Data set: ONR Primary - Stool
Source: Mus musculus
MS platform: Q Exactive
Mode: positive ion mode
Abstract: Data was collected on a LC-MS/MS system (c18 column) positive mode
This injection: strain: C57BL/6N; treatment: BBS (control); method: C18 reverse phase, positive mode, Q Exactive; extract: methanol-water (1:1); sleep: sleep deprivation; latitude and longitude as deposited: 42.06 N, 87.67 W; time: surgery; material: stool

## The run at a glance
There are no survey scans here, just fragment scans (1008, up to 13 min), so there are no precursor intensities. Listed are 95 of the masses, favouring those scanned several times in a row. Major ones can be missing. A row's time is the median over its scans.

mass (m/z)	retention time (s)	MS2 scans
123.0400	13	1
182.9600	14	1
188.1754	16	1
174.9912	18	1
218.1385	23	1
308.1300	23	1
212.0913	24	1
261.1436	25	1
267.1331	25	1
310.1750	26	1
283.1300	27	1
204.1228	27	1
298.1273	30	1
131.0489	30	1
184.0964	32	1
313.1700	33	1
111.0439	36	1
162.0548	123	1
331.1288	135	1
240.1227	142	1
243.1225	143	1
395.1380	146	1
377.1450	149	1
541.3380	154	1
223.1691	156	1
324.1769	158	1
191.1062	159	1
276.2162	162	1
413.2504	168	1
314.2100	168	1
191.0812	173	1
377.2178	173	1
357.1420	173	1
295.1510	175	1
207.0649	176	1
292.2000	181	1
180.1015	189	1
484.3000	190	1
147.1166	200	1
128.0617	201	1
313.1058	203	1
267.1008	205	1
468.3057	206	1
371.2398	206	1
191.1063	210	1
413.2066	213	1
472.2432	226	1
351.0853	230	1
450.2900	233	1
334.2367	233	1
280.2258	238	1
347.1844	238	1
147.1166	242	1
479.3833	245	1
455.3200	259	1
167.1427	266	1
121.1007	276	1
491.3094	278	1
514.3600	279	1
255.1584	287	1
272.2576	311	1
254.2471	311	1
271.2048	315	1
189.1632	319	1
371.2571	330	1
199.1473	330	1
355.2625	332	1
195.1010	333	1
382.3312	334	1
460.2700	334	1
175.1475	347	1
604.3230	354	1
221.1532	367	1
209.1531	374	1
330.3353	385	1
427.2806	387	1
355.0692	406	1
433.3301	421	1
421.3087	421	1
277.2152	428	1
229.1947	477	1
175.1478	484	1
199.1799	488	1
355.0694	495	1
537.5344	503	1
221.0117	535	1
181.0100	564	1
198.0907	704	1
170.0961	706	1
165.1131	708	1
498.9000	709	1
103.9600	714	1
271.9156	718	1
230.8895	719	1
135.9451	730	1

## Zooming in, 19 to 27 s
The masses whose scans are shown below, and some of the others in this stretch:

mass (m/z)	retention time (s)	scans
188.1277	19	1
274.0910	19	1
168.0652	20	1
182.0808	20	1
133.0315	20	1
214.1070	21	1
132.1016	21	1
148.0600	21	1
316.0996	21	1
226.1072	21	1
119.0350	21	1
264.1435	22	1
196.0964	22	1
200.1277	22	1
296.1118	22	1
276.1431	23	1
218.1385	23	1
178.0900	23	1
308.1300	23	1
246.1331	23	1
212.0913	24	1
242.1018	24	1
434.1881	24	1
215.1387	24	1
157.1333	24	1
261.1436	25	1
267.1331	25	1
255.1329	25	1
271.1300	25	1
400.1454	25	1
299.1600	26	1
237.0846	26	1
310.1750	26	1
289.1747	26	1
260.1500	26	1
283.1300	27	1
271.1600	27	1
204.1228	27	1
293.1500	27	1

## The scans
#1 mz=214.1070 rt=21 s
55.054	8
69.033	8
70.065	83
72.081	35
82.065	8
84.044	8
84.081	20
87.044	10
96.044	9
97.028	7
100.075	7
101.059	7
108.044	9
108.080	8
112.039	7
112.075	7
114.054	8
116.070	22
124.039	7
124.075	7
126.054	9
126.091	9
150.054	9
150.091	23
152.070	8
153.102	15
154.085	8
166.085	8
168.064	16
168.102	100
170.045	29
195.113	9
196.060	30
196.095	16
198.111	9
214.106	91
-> The ion is C10H16NO4+. Estimated probability 1.00.
Peak formulas, by exact mass:
214.106 C10H16NO4+ precursor
170.045 C7H8NO4+ (C3H8 lost)
168.102 C9H14NO2+ (CH2O2 lost)
168.064 C8H10NO3+ (C2H6O lost)
166.085 C9H12NO2+ (CH4O2 lost)
154.085 C8H12NO2+ (C2H4O2 lost)
152.070 C8H10NO2+ (C2H6O2 lost)
150.091 C9H12NO+ (CH2O2 + H2O lost)
150.054 C8H8NO2+
126.091 C7H12NO+ (C3H4O3 lost)
126.054 C6H8NO2+ (C4H8O2 lost)
124.075 C7H10NO+ (C3H6O3 lost)
124.039 C6H6NO2+ (C4H10O2 lost)
116.070 C5H10NO2+ (C5H6O2 lost)
114.054 C5H8NO2+
112.075 C6H10NO+
112.039 C5H6NO2+
108.080 C7H10N+
108.044 C6H6NO+
101.059 C5H9O2+
100.075 C5H10NO+
97.028 C5H5O2+
96.044 C5H6NO+
87.044 C4H7O2+
84.081 C5H10N+
84.044 C4H6NO+
82.065 C5H8N+
72.081 C4H10N+
70.065 C4H8N+
69.033 C4H5O+
55.054 C4H7+

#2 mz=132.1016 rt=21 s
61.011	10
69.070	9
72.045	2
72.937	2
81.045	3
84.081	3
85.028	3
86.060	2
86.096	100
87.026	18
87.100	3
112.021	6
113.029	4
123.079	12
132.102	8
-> C6H14NO2+; most likely C6H13NO2 as [M+H]+. No structure assigned. Estimated probability 1.00. Class: Carboxylic acids and derivatives.
Possible structures for C6H13NO2 [M+H]+ (probability):
Leucine, CC(C)CC(N)C(=O)O, p=29%
Isoleucine, CCC(C)C(N)C(=O)O, p=13%
Norleucine, CCCCC(N)C(=O)O, p=3%
not listed, p=55%
Peak formulas, by exact mass:
132.102 C6H14NO2+ precursor
86.096 C5H12N+ (CH2O2 lost)
69.070 C5H9+ (CH5NO2 lost)

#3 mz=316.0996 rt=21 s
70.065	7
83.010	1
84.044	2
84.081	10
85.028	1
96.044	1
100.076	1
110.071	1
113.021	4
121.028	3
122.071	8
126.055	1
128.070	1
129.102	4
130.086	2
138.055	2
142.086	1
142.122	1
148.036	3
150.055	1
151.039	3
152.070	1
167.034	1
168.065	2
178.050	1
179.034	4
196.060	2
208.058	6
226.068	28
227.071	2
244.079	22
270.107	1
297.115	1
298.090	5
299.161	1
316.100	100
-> Level 3: C11H19NO8 | [M+Na]+ | N-Acetylmuramic Acid or isomer | CC(=O)NC1C(O)OC(CO)C(O)C1OC(C)C(=O)O.
Peak formulas, by exact mass:
316.100 C11H19NNaO8+ precursor
298.090 C11H17NNaO7+ (H2O lost)
244.079 C8H15NNaO6+ (C3H4O2 lost)
226.068 C8H13NNaO5+ (C3H6O3 lost)
208.058 C8H11NNaO4+
168.065 C8H10NO3+
167.034 C8H7O4+
148.036 C6H7NNaO2+
138.055 C7H8NO2+
126.055 C6H8NO2+
113.021 C3H6NaO3+
84.044 C4H6NO+
83.010 C2H4NaO2+

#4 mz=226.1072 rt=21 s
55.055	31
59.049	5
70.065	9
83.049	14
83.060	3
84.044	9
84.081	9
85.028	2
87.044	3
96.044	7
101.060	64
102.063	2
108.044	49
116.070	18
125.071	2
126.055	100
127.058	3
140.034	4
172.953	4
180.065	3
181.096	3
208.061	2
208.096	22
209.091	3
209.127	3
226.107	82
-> The ion is C11H16NO4+. Estimated probability 1.00.
Peak formulas, by exact mass:
226.107 C11H16NO4+ precursor
208.096 C11H14NO3+ (H2O lost)
126.055 C6H8NO2+
116.070 C5H10NO2+
108.044 C6H6NO+
101.060 C5H9O2+
96.044 C5H6NO+
84.081 C5H10N+
84.044 C4H6NO+
83.049 C5H7O+
70.065 C4H8N+
59.049 C3H7O+
55.055 C4H7+

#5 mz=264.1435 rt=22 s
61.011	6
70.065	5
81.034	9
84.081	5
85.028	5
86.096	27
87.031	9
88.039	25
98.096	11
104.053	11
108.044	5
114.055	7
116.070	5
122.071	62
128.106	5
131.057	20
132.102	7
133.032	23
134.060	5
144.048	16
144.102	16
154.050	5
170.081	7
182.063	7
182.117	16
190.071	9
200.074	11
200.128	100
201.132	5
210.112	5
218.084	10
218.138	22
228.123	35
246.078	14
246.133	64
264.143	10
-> C11H22NO6+; most likely C11H21NO6 as [M+H]+. No structure assigned. Estimated probability 0.95. Class: Carboxylic acids and derivatives.
Possible structures for C11H21NO6 [M+H]+ (probability):
CC(C)CC(NCC(=O)C(O)C(O)CO)C(=O)O, p=19%
CC(C)CC(NCC1(O)OCC(O)C1O)C(=O)O (in silico), p=6%
not listed, p=75%
Peak formulas, by exact mass:
264.143 C11H22NO6+ precursor
246.133 C11H20NO5+ (H2O lost)
228.123 C11H18NO4+ (2 H2O lost)
218.138 C10H20NO4+ (CH2O2 lost)
210.112 C11H16NO3+ (3 H2O lost)
200.128 C10H18NO3+ (CH2O2 + H2O lost)
190.071 C7H12NO5+ (C4H10O lost)
182.117 C10H16NO2+
170.081 C8H12NO3+
144.102 C7H14NO2+
134.060 C8H8NO+
132.102 C6H14NO2+
128.106 C7H14NO+
116.070 C5H10NO2+
114.055 C5H8NO2+
108.044 C6H6NO+
98.096 C6H12N+
88.039 C3H6NO2+
86.096 C5H12N+
85.028 C4H5O2+
84.081 C5H10N+
81.034 C5H5O+
70.065 C4H8N+

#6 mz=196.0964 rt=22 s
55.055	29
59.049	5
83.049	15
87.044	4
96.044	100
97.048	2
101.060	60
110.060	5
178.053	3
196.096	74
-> The ion is C10H14NO3+. Estimated probability 0.99.
Peak formulas, by exact mass:
196.096 C10H14NO3+ precursor
110.060 C6H8NO+ (C4H6O2 lost)
101.060 C5H9O2+ (C5H5NO lost)
96.044 C5H6NO+
87.044 C4H7O2+
83.049 C5H7O+
59.049 C3H7O+
55.055 C4H7+

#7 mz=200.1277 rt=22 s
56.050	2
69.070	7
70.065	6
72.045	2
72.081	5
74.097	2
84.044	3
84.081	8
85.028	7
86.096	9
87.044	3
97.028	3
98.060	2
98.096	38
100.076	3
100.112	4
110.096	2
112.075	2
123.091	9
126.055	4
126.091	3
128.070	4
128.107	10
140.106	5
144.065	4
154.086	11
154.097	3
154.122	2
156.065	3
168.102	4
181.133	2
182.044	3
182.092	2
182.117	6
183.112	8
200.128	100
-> The ion is C10H18NO3+. Estimated probability 1.00.
Peak formulas, by exact mass:
200.128 C10H18NO3+ precursor
182.117 C10H16NO2+ (H2O lost)
168.102 C9H14NO2+ (CH4O lost)
156.065 C7H10NO3+ (C3H8 lost)
154.122 C9H16NO+ (CH2O2 lost)
154.086 C8H12NO2+ (C2H6O lost)
144.065 C6H10NO3+ (C4H8 lost)
140.106 C8H14NO+ (C2H4O2 lost)
128.107 C7H14NO+ (C3H4O2 lost)
128.070 C6H10NO2+ (C4H8O lost)
126.091 C7H12NO+ (C3H6O2 lost)
126.055 C6H8NO2+ (C4H10O lost)
112.075 C6H10NO+ (C4H8O2 lost)
110.096 C7H12N+ (C3H6O3 lost)
100.112 C6H14N+
100.076 C5H10NO+
98.096 C6H12N+
98.060 C5H8NO+
97.028 C5H5O2+
87.044 C4H7O2+
86.096 C5H12N+
85.028 C4H5O2+
84.081 C5H10N+
84.044 C4H6NO+
74.097 C4H12N+
72.081 C4H10N+
72.045 C3H6NO+
70.065 C4H8N+
69.070 C5H9+
56.050 C3H6N+

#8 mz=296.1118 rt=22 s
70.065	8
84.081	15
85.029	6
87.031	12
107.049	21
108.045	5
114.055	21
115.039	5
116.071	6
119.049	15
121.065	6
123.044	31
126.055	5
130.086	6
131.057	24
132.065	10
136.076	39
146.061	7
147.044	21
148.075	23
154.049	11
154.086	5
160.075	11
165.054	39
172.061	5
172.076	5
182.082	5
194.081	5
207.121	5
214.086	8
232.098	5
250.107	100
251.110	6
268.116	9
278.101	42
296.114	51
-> The ion is C14H18NO6+. Estimated probability 0.99. Class: Carboxylic acids and derivatives.
Peak formulas, by exact mass:
296.114 C14H18NO6+ precursor
278.101 C14H16NO5+ (H2O lost)
268.116 C13H18NO5+ (CO lost)
250.107 C13H16NO4+ (CH2O2 lost)
214.086 C13H12NO2+
194.081 C10H12NO3+
172.076 C11H10NO+
172.061 C7H10NO4+
165.054 C9H9O3+
160.075 C10H10NO+
154.086 C8H12NO2+
154.049 C7H8NO3+
148.075 C9H10NO+
147.044 C9H7O2+
146.061 C9H8NO+
136.076 C8H10NO+
132.065 C5H10NO3+
130.086 C6H12NO2+
126.055 C6H8NO2+
123.044 C7H7O2+
121.065 C8H9O+
119.049 C8H7O+
116.071 C5H10NO2+
115.039 C5H7O3+
114.055 C5H8NO2+
108.045 C6H6NO+
107.049 C7H7O+
85.029 C4H5O2+
84.081 C5H10N+
70.065 C4H8N+

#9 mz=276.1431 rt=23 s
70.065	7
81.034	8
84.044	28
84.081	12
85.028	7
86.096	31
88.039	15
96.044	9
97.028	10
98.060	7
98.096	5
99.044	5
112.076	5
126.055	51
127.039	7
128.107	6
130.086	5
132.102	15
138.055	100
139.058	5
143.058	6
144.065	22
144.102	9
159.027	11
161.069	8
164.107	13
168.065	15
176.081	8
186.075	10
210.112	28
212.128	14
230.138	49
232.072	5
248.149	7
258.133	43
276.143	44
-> The ion is C12H22NO6+. Estimated probability 1.00. Class: Carboxylic acids and derivatives.
Possible structures for C12H23NO7 [M+H-H2O]+ (probability):
CC(C)CC(NC(C=O)C(O)C(O)C(O)CO)C(=O)O, p=25%
CC(C)CC(NCC(=O)C(O)C(O)C(O)CO)C(=O)O, p=6%
not listed, p=69%
Peak formulas, by exact mass:
276.143 C12H22NO6+ precursor
258.133 C12H20NO5+ (H2O lost)
248.149 C11H22NO5+ (CO lost)
230.138 C11H20NO4+ (CH2O2 lost)
212.128 C11H18NO3+ (CH2O2 + H2O lost)
210.112 C11H16NO3+
186.075 C8H12NO4+ (C4H10O2 lost)
164.107 C10H14NO+
144.102 C7H14NO2+
144.065 C6H10NO3+
138.055 C7H8NO2+
132.102 C6H14NO2+
130.086 C6H12NO2+
128.107 C7H14NO+
127.039 C6H7O3+
126.055 C6H8NO2+
112.076 C6H10NO+
99.044 C5H7O2+
98.096 C6H12N+
98.060 C5H8NO+
97.028 C5H5O2+
96.044 C5H6NO+
88.039 C3H6NO2+
86.096 C5H12N+
85.028 C4H5O2+
84.081 C5H10N+
84.044 C4H6NO+
81.034 C5H5O+
70.065 C4H8N+

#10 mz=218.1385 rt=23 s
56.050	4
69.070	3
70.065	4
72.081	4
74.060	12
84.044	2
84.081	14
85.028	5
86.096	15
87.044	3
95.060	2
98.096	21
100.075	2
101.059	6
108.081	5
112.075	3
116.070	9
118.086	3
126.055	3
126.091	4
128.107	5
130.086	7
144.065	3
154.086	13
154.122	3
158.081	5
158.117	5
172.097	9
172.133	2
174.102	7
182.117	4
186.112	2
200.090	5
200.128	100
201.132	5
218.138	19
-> The ion is C10H20NO4+. Estimated probability 1.00.
Peak formulas, by exact mass:
218.138 C10H20NO4+ precursor
200.128 C10H18NO3+ (H2O lost)
172.097 C8H14NO3+ (C2H6O lost)
158.117 C8H16NO2+ (C2H4O2 lost)
158.081 C7H12NO3+ (C3H8O lost)
154.086 C8H12NO2+
130.086 C6H12NO2+ (C4H8O2 lost)
128.107 C7H14NO+ (C3H6O3 lost)
126.091 C7H12NO+ (C3H8O3 lost)
116.070 C5H10NO2+
108.081 C7H10N+
101.059 C5H9O2+
98.096 C6H12N+
86.096 C5H12N+
85.028 C4H5O2+
84.081 C5H10N+
74.060 C3H8NO+
72.081 C4H10N+
70.065 C4H8N+

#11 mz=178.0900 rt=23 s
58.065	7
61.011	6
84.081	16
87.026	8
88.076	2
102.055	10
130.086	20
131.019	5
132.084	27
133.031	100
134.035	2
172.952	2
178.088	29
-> C7H16NO2S+; most likely C7H15NO2S as [M+H]+. No structure assigned. Estimated probability 1.00. Class: Carboxylic acids and derivatives.
Possible structures for C7H15NO2S [M+H]+ (probability):
2-(dimethylamino)-4-methylsulfanylbutanoic acid, CSCCC(C(=O)O)N(C)C, p=35%
2-(ethylamino)-4-methylsulfanylbutanoic acid, CCNC(CCSC)C(=O)O, p=6%
not listed, p=59%
Peak formulas, by exact mass:
178.088 C7H16NO2S+ precursor
133.031 C5H9O2S+ (C2H7N lost)
132.084 C6H14NS+ (CH2O2 lost)
130.086 C6H12NO2+ (CH4S lost)
102.055 C4H8NO2+ (C3H8S lost)
87.026 C4H7S+ (C3H9NO2 lost)
84.081 C5H10N+ (C2H6O2S lost)
61.011 C2H5S+
58.065 C3H8N+

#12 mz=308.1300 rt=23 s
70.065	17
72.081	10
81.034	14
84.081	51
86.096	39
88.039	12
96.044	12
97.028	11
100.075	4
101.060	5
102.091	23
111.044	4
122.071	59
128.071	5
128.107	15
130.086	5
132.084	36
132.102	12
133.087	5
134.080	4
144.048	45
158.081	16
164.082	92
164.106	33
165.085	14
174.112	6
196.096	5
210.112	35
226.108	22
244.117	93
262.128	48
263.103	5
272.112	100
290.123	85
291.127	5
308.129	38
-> Small ions: 158.081 C7H12NO3+, 132.102 C6H14NO2+, 130.086 C6H12NO2+, 128.107 C7H14NO+, 102.091 C5H12NO+, 97.028 C5H5O2+, 96.044 C5H6NO+, 88.039 C3H6NO2+, 86.096 C5H12N+, 84.081 C5H10N+, 81.034 C5H5O+, 72.081 C4H10N+, 70.065 C4H8N+.

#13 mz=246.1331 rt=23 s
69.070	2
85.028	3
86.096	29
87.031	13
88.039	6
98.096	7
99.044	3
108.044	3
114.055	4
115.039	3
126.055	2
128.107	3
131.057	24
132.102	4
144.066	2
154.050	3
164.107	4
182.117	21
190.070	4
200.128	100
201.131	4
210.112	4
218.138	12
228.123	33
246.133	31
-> Comes out with scan 5, and the two masses fit one molecule, C11H21NO6, as [M+H]+ there and [M+H-H2O]+ here. So this ion is probably C11H20NO5+.
Peak formulas, by exact mass:
246.133 C11H20NO5+ precursor
228.123 C11H18NO4+ (H2O lost)
218.138 C10H20NO4+ (CO lost)
200.128 C10H18NO3+ (CH2O2 lost)
182.117 C10H16NO2+ (CH2O2 + H2O lost)
114.055 C5H8NO2+
98.096 C6H12N+
88.039 C3H6NO2+
86.096 C5H12N+

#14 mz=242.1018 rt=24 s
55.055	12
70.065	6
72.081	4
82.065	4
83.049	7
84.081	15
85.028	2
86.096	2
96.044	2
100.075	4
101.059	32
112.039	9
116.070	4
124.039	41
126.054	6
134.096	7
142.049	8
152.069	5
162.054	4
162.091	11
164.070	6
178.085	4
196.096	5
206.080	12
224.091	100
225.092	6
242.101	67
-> The ion is C11H16NO5+. Estimated probability 1.00.
Peak formulas, by exact mass:
242.101 C11H16NO5+ precursor
224.091 C11H14NO4+ (H2O lost)
206.080 C11H12NO3+ (2 H2O lost)
196.096 C10H14NO3+ (CH2O2 lost)
178.085 C10H12NO2+ (CH2O2 + H2O lost)
164.070 C9H10NO2+ (C2H6O3 lost)
162.091 C10H12NO+ (CH4O4 lost)
152.069 C8H10NO2+ (C3H6O3 lost)
142.049 C6H8NO3+
134.096 C9H12N+
126.054 C6H8NO2+
124.039 C6H6NO2+
116.070 C5H10NO2+
112.039 C5H6NO2+
101.059 C5H9O2+
100.075 C5H10NO+
84.081 C5H10N+
83.049 C5H7O+
72.081 C4H10N+
70.065 C4H8N+
55.055 C4H7+

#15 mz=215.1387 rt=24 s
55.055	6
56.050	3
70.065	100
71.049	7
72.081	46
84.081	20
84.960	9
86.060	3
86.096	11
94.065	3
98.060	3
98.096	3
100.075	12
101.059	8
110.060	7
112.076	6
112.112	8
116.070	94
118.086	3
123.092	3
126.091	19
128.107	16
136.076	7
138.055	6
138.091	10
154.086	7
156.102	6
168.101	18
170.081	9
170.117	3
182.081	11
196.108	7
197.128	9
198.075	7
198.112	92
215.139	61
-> C10H19N2O3+; most likely C10H18N2O3 as [M+H]+. No structure assigned. Estimated probability 0.97.
Possible structures for C10H18N2O3 [M+H]+ (probability):
1-(4-amino-2-methylbutanoyl)pyrrolidine-2-carboxylic acid, CC(CCN)C(=O)N1CCCC1C(=O)O, p=7%
1-(5-aminopentanoyl)pyrrolidine-2-carboxylic acid, NCCCCC(=O)N1CCCC1C(=O)O (in silico), p=6%
not listed, p=87%
Peak formulas, by exact mass:
215.139 C10H19N2O3+ precursor
198.112 C10H16NO3+ (NH3 lost)
197.128 C10H17N2O2+ (H2O lost)
170.081 C8H12NO3+ (C2H7N lost)
168.101 C9H14NO2+ (CH5NO lost)
156.102 C8H14NO2+ (C2H5NO lost)
154.086 C8H12NO2+ (C2H7NO lost)
138.091 C8H12NO+ (C2H7NO2 lost)
138.055 C7H8NO2+
136.076 C8H10NO+
128.107 C7H14NO+ (C3H5NO2 lost)
126.091 C7H12NO+ (C3H7NO2 lost)
116.070 C5H10NO2+ (C5H9NO lost)
112.112 C7H14N+
112.076 C6H10NO+
110.060 C6H8NO+
101.059 C5H9O2+
100.075 C5H10NO+
86.096 C5H12N+
84.081 C5H10N+
72.081 C4H10N+
71.049 C4H7O+
70.065 C4H8N+
55.055 C4H7+

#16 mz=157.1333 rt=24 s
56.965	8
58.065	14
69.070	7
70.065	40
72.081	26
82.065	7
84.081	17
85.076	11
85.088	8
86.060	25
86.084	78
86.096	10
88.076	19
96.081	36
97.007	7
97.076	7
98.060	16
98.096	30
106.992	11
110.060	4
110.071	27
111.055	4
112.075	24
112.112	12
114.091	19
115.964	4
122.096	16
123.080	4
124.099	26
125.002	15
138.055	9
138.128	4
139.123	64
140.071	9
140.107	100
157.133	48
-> C8H17N2O+; most likely C8H16N2O as [M+H]+. No structure assigned. Estimated probability 0.80.
Peak formulas, by exact mass:
157.133 C8H17N2O+ precursor
140.107 C8H14NO+ (NH3 lost)
139.123 C8H15N2+ (H2O lost)
122.096 C8H12N+ (H2O + NH3 lost)
114.091 C6H12NO+ (C2H5N lost)
112.112 C7H14N+ (CH3NO lost)
112.075 C6H10NO+ (C2H7N lost)
98.096 C6H12N+ (C2H5NO lost)
98.060 C5H8NO+ (C3H9N lost)
97.076 C5H9N2+ (C3H8O lost)
96.081 C6H10N+ (C2H7NO lost)
88.076 C4H10NO+ (C4H7N lost)
86.096 C5H12N+ (C3H5NO lost)
86.060 C4H8NO+ (C4H9N lost)
85.076 C4H9N2+ (C4H8O lost)
84.081 C5H10N+ (C3H7NO lost)
82.065 C5H8N+ (C3H9NO lost)
72.081 C4H10N+ (C4H7NO lost)
70.065 C4H8N+ (C4H9NO lost)
69.070 C5H9+ (C3H8N2O lost)
58.065 C3H8N+ (C5H9NO lost)

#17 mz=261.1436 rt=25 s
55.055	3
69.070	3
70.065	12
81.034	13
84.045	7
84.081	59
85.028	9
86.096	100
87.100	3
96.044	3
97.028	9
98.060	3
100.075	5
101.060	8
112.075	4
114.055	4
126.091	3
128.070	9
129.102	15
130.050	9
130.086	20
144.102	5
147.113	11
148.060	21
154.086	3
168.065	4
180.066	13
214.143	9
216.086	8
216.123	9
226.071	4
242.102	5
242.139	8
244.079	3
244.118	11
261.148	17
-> Likely Leu-Glu, CC(C)CC(N)C(=O)NC(CCC(=O)O)C(=O)O or a close isomer (C11H20N2O5, [M+H]+). Estimated probability 0.76. Class: Carboxylic acids and derivatives.
Possible structures for C11H20N2O5 [M+H]+ (probability):
Leu-Glu, CC(C)CC(N)C(=O)NC(CCC(=O)O)C(=O)O, p=18%
Isoleucylglutamate, CCC(C)C(N)C(=O)NC(CCC(=O)O)C(=O)O, p=4%
not listed, p=78%
Peak formulas, by exact mass:
244.118 C11H18NO5+ (NH3 lost)
216.123 C10H18NO4+ (CH3NO lost)
216.086 C9H14NO5+ (C2H7N lost)
180.066 C9H10NO3+
168.065 C8H10NO3+
148.060 C5H10NO4+
147.113 C6H15N2O2+
144.102 C7H14NO2+
130.086 C6H12NO2+
130.050 C5H8NO3+
129.102 C6H13N2O+
128.070 C6H10NO2+
112.075 C6H10NO+
101.060 C5H9O2+
100.075 C5H10NO+
97.028 C5H5O2+
86.096 C5H12N+
85.028 C4H5O2+
84.081 C5H10N+
84.045 C4H6NO+
81.034 C5H5O+
70.065 C4H8N+

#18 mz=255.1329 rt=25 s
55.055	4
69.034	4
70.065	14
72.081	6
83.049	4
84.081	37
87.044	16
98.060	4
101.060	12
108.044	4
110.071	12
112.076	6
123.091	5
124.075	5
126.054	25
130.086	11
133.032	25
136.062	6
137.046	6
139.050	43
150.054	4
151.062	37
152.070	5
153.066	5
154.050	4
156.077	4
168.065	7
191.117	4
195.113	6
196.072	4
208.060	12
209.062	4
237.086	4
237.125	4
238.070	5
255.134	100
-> C12H19N2O4+; most likely C12H18N2O4 as [M+H]+. No structure assigned. Estimated probability 0.93. Class: Carboxylic acids and derivatives.
Possible structures for C12H18N2O4 [M+H]+ (probability):
Pyridosine, Cc1cc(=O)c(O)cn1CCCCC(N)C(=O)O, p=17%
Furosine, NC(CCCCNCC(=O)c1ccco1)C(=O)O, p=7%
Cc1c(O)c(=O)ccn1CCCCC(N)C(=O)O, p=4%
not listed, p=72%
Peak formulas, by exact mass:
255.134 C12H19N2O4+ precursor
195.113 C10H15N2O2+ (C2H4O2 lost)
191.117 C11H15N2O+ (CH2O2 + H2O lost)
168.065 C8H10NO3+ (C4H9NO lost)
154.050 C7H8NO3+
152.070 C8H10NO2+
151.062 C8H9NO2+•
150.054 C8H8NO2+
139.050 C6H7N2O2+
136.062 C7H8N2O+•
130.086 C6H12NO2+
126.054 C6H8NO2+
124.075 C7H10NO+
123.091 C7H11N2+
112.076 C6H10NO+
108.044 C6H6NO+
101.060 C5H9O2+
98.060 C5H8NO+
87.044 C4H7O2+
84.081 C5H10N+
83.049 C5H7O+
72.081 C4H10N+
70.065 C4H8N+
69.034 C4H5O+
55.055 C4H7+

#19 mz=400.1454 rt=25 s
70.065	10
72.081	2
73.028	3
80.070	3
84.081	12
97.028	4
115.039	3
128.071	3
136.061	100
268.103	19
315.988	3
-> [M+H]+ of C15H21N5O8; a weak lead is Nc1ncnc2c1ncn2C1OC(COC2OC(CO)C(O)C2O)C(O)C1O or something close to it. Estimated probability 0.51. Class: Purine nucleosides.
Possible structures for C15H21N5O8 [M+H]+ (probability):
Nc1ncnc2c1ncn2C1OC(COC2OC(CO)C(O)C2O)C(O)C1O, p=34%
Nc1ncnc2c1ncn2C1OC(CO)C(OC2OC(CO)C(O)C2O)C1O, p=18%
Nc1ncnc2c1ncn2C1OC(CO)C(O)C1OC1OC(CO)C(O)C1O, p=11%
Nc1ncnc2c1ncn2C1OC(COC2OCC(O)C(O)C2O)C(O)C1O, p=4%
OCC1OC(Nc2ncnc3c2ncn3C2OC(CO)C(O)C2O)C(O)C1O, p=4%
not listed, p=29%
Peak formulas, by exact mass:
268.103 C10H14N5O4+
136.061 C5H6N5+
84.081 C5H10N+
70.065 C4H8N+

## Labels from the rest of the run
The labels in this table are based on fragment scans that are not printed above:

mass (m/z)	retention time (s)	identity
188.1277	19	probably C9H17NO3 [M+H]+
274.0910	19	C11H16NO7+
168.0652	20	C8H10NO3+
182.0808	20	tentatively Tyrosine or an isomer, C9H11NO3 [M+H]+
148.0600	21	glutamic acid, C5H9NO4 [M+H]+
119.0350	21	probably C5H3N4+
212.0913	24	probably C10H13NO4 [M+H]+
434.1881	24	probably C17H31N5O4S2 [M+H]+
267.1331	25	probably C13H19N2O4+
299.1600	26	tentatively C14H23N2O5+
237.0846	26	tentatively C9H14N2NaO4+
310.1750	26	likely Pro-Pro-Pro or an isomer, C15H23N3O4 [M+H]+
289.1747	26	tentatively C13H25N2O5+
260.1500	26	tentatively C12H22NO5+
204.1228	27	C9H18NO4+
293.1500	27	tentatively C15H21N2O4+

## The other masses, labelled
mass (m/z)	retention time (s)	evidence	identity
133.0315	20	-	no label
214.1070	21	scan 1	C10H16NO4+
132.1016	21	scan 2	probably C6H13NO2 [M+H]+
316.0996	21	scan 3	tentatively N-Acetylmuramic Acid or an isomer, C11H19NO8 [M+Na]+
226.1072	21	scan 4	C11H16NO4+
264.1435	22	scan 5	probably C11H21NO6 [M+H]+
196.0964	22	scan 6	C10H14NO3+
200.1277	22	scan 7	C10H18NO3+
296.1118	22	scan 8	C14H18NO6+
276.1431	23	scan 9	C12H22NO6+
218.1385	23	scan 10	C10H20NO4+
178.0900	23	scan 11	probably C7H15NO2S [M+H]+
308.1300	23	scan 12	no label
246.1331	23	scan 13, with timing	probably [M+H-H2O]+ of the molecule that gives 264.1435 (C11H21NO6)
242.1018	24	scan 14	C11H16NO5+
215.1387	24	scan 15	probably C10H18N2O3 [M+H]+
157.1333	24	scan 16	probably C8H16N2O [M+H]+
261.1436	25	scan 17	likely Leu-Glu or an isomer, C11H20N2O5 [M+H]+
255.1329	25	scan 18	probably C12H18N2O4 [M+H]+
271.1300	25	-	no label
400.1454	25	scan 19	tentatively Nc1ncnc2c1ncn2C1OC(COC2OC(CO)C(O)C2O)C(O)C1O or an isomer, C15H21N5O8 [M+H]+
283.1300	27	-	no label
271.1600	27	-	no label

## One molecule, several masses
- At 22 s, 2 masses probably come from one molecule, C11H21NO6: 264.1435 [M+H]+ and 246.1331 [M+H-H2O]+.